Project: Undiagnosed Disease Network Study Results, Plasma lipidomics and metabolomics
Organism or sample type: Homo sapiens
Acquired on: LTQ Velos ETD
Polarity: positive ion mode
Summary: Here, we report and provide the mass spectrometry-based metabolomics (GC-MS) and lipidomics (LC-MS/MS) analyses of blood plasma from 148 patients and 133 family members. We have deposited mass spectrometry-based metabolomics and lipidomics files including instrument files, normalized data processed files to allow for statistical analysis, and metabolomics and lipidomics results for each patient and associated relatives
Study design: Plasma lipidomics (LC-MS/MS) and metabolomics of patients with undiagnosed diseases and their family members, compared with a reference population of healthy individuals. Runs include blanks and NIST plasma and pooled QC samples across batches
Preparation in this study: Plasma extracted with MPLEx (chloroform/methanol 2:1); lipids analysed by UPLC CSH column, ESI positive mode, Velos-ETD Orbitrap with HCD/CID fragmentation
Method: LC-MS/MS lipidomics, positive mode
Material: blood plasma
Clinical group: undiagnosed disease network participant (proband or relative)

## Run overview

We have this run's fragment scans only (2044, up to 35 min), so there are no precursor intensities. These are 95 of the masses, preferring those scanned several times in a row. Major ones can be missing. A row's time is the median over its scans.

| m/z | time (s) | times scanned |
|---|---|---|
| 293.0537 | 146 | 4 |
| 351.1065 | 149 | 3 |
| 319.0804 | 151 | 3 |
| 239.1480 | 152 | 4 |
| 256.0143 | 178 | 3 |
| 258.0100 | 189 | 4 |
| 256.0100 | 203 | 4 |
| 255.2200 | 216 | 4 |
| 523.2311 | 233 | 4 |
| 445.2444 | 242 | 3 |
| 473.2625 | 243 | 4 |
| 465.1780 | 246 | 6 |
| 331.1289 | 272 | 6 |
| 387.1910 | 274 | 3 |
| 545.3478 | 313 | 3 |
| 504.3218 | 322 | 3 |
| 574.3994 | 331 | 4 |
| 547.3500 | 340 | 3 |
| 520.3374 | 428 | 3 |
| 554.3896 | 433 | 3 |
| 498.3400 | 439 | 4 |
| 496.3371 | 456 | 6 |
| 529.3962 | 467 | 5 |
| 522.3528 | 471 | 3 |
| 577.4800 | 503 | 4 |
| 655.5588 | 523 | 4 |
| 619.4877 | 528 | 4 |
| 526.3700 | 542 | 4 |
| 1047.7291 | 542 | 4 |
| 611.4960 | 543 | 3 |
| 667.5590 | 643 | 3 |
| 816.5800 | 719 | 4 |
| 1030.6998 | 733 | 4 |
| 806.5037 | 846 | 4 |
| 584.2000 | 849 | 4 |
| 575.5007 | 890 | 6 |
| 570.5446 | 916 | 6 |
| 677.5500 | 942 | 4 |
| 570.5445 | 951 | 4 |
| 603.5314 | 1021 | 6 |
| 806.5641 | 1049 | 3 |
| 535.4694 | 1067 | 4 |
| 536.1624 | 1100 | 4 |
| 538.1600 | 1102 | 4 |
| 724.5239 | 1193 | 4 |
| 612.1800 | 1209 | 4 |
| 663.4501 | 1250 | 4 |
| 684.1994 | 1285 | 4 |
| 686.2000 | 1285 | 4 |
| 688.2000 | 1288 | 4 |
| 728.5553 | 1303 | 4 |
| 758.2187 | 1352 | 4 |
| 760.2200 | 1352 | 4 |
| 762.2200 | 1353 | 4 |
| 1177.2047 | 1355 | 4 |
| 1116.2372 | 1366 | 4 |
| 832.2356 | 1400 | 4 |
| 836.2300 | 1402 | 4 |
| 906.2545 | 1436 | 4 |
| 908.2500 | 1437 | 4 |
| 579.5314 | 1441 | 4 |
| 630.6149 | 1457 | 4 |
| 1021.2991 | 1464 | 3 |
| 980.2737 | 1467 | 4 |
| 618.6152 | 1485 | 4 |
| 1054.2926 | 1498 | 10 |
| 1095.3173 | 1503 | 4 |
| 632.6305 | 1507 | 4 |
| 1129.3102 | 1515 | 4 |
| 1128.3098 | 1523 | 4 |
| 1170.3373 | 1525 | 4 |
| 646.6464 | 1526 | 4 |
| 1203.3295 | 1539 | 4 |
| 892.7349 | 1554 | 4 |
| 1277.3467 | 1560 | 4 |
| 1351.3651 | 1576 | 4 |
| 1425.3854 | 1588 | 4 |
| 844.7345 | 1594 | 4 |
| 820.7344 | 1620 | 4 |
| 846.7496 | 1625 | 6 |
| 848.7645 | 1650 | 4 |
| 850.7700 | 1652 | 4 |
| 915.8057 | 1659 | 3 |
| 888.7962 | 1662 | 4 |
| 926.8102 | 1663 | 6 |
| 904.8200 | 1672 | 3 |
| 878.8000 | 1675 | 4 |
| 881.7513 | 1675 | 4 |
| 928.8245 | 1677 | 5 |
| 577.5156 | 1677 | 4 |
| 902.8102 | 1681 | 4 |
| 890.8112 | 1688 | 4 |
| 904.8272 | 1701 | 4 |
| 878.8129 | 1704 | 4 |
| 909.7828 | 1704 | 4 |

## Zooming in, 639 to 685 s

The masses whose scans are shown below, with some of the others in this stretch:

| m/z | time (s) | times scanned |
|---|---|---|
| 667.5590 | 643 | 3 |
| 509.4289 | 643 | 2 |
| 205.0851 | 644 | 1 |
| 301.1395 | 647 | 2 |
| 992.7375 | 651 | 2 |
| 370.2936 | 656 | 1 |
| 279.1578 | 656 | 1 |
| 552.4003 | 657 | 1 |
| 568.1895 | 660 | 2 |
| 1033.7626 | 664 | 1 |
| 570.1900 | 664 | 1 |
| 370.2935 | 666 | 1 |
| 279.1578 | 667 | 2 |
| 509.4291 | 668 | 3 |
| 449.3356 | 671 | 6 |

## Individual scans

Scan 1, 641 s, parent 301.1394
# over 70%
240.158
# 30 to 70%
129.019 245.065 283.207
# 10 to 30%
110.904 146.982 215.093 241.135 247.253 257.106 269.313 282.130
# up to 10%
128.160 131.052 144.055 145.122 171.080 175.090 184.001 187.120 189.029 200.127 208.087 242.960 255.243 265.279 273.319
Ion formula probably C16H22NaO4+. A better scan would help confirm this.

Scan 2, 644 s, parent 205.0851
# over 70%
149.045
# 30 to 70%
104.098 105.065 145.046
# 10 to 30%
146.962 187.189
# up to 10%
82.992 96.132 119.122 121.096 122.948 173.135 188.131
Ion formula probably C12H13O3+. A better scan would help confirm this. Much of the strong signal is not assigned to this ion.

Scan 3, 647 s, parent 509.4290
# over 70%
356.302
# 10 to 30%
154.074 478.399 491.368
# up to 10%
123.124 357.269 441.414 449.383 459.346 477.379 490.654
Ranked ion formulas (unconfirmed): C30H57N2O4+, score 0.39.

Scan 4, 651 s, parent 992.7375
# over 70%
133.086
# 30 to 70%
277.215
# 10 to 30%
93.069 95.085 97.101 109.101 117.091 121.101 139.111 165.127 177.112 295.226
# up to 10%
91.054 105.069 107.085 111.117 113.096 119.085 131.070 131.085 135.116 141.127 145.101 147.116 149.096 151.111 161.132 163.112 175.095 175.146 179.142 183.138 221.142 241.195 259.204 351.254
Ion formula probably C50H106NO17+. A better scan would help confirm this.
Structure candidates for C50H102O17 [M+NH4]+, most likely first:
  0.31 CCCCCCCCCCCCCCCCCCOCCOCCOCCOCCOCCOCCOCCOCCOCCOCCOCCOCCOCCOCCOCCOCCO
  0.03 CC(C)CCCCCCCCCCCCCCCOCCOCCOCCOCCOCCOCCOCCOCCOCCOCCOCCOCCOCCOCCOCCOCCO
  0.66 something else
Fragment ions:
  295.226: C18H31O3+
  277.215: C18H29O2+
  259.204: C18H27O+
  183.138: C11H19O2+
  179.142: C12H19O+
  177.112: C8H17O4+
  175.095: C8H15O4+
  165.127: C11H17O+
  163.112: C11H15O+
  161.132: C12H17+
  151.111: C10H15O+
  149.096: C10H13O+
  147.116: C11H15+
  145.101: C11H13+
  141.127: C9H17O+
  139.111: C9H15O+
  135.116: C10H15+
  133.086: C6H13O3+
  131.085: C10H11+
  131.070: C6H11O3+
  121.101: C9H13+
  119.085: C9H11+
  117.091: C6H13O2+
  113.096: C7H13O+
  111.117: C8H15+
  109.101: C8H13+
  107.085: C8H11+
  105.069: C8H9+
  97.101: C7H13+
  95.085: C7H11+
  93.069: C7H9+
  91.054: C7H7+

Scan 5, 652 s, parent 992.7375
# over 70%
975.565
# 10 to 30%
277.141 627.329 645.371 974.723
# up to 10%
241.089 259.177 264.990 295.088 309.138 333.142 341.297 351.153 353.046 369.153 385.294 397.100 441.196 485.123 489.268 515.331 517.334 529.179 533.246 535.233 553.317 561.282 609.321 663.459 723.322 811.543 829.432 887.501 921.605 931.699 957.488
Ion formula probably C50H106NO17+. A better scan would help confirm this. Much of the strong signal is not assigned to this ion.

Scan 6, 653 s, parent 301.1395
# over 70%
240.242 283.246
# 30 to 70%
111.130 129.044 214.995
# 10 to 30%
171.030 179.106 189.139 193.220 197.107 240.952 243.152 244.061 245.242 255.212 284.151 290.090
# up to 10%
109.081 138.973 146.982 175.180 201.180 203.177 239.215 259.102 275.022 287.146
Ion formula probably C16H22NaO4+. A better scan would help confirm this.

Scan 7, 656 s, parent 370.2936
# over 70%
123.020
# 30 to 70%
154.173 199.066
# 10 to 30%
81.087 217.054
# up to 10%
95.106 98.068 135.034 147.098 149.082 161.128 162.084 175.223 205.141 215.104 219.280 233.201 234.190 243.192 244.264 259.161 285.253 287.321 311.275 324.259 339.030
Ion formula probably C21H40NO4+. A better scan would help confirm this.

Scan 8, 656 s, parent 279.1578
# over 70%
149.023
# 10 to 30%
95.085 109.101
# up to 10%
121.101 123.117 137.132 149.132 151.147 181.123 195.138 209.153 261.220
C16H23O4+; most likely C16H22O4 as [M+H]+. No structure assigned. Class: Benzene and substituted derivatives.
Structure candidates for C16H22O4 [M+H]+, most likely first:
  0.20 Dibutyl phthalate, CCCCOC(=O)c1ccccc1C(=O)OCCCC
  0.11 Diisobutyl phthalate, CC(C)COC(=O)c1ccccc1C(=O)OCC(C)C
  0.06 MEHP, CCCCC(CC)COC(=O)c1ccccc1C(=O)O
  0.04 Octyl hydrogen phthalate, CCCCCCCCOC(=O)c1ccccc1C(=O)O
  0.59 something else
Fragment ions:
  149.023: C8H5O3+ loss of C8H18O
  137.132: C10H17+ loss of C6H6O4
  123.117: C9H15+ loss of C7H8O4
  109.101: C8H13+ loss of C8H10O4
  95.085: C7H11+ loss of C9H12O4

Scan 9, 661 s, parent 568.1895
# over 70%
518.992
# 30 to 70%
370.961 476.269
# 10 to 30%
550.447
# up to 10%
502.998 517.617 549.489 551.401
Likely siloxane background ion. A better scan would help confirm this.

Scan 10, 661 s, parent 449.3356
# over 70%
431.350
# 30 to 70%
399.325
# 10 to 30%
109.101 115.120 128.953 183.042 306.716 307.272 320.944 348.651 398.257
Ion formula probably C26H45N2O4+. A better scan would help confirm this.

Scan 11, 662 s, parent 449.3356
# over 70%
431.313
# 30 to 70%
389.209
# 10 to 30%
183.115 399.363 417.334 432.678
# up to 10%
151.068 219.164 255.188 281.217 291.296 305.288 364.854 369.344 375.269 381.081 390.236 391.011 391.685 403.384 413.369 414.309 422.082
Ion formula probably C26H45N2O4+. A better scan would help confirm this. Much of the strong signal is not assigned to this ion.

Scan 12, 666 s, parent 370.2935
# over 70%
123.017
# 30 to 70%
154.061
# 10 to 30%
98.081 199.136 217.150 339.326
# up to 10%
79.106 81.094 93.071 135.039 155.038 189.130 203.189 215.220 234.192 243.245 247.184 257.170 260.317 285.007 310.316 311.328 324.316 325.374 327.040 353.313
Ion formula probably C21H40NO4+. A better scan would help confirm this. Much of the strong signal is not assigned to this ion.

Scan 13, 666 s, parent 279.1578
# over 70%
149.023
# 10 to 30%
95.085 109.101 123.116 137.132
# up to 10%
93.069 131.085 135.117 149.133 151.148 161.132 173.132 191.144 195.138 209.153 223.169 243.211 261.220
C16H23O4+; most likely C16H22O4 as [M+H]+. No structure assigned.
Fragment ions:
  223.169: C14H23O2+ loss of C2O2
  209.153: C13H21O2+ loss of C3H2O2
  195.138: C12H19O2+ loss of C4H4O2
  173.132: C13H17+ loss of C3H6O4
  151.148: C11H19+ loss of C5H4O4
  149.023: C8H5O3+ loss of C8H18O
  137.132: C10H17+ loss of C6H6O4
  135.117: C10H15+ loss of C6H8O4
  123.116: C9H15+ loss of C7H8O4
  109.101: C8H13+ loss of C8H10O4
  95.085: C7H11+ loss of C9H12O4

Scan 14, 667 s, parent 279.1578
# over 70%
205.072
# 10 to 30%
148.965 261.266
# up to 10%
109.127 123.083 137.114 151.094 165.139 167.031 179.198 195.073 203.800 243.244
The ion is C16H23O4+. A better scan would help confirm this. Much of the strong signal is not assigned to this ion.

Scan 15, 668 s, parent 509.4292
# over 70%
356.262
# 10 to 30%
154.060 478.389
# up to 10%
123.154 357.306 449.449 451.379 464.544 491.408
Mass differences fit CH5N to 478.389. Fragments with one fitting formula: 154.060 C6H8N3O2+.

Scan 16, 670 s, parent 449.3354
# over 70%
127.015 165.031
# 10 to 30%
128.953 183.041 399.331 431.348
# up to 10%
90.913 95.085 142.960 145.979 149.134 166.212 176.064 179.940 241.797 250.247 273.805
Ion formula probably C26H45N2O4+. A better scan would help confirm this.

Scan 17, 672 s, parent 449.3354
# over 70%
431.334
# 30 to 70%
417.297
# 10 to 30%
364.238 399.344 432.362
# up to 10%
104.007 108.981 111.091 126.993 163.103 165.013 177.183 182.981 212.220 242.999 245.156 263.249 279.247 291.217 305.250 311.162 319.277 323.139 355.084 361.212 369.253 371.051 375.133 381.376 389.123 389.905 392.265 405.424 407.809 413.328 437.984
Ion formula probably C26H45N2O4+. A better scan would help confirm this. Much of the strong signal is not assigned to this ion.

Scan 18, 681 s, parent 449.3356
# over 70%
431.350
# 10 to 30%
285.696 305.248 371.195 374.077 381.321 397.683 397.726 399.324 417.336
Ion formula probably C26H45N2O4+. A better scan would help confirm this.

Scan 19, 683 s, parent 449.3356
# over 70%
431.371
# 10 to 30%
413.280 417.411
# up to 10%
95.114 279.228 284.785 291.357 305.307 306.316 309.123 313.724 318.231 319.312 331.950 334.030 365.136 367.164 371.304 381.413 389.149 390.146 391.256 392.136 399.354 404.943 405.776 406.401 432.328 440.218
Ion formula probably C26H45N2O4+. A better scan would help confirm this. Much of the strong signal is not assigned to this ion.

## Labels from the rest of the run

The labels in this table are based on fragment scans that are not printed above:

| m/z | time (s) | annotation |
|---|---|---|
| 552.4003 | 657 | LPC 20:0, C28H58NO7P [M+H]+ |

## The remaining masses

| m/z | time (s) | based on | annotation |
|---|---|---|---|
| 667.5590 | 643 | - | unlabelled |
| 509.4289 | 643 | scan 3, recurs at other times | unlabelled (perhaps background, or a peak's tail) |
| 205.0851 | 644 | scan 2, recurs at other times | tentatively C12H13O3+ (the spectrum may be mixed) (perhaps background, or a peak's tail) |
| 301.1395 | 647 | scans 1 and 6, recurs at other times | tentatively C16H22NaO4+ (perhaps background, or a peak's tail) |
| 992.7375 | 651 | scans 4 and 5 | tentatively C50H106NO17+ |
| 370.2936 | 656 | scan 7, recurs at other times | tentatively C21H40NO4+ (perhaps background, or a peak's tail) |
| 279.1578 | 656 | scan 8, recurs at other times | probably C16H22O4 [M+H]+ (perhaps background, or a peak's tail) |
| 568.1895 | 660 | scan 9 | probably a siloxane background ion |
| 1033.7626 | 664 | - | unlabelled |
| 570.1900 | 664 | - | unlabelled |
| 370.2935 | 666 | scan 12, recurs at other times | tentatively C21H40NO4+ (the spectrum may be mixed) (perhaps background, or a peak's tail) |
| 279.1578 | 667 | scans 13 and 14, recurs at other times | probably C16H22O4 [M+H]+ (perhaps background, or a peak's tail) |
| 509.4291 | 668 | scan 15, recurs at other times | unlabelled (perhaps background, or a peak's tail) |
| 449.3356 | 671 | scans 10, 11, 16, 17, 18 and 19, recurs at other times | tentatively C26H45N2O4+ (perhaps background, or a peak's tail) |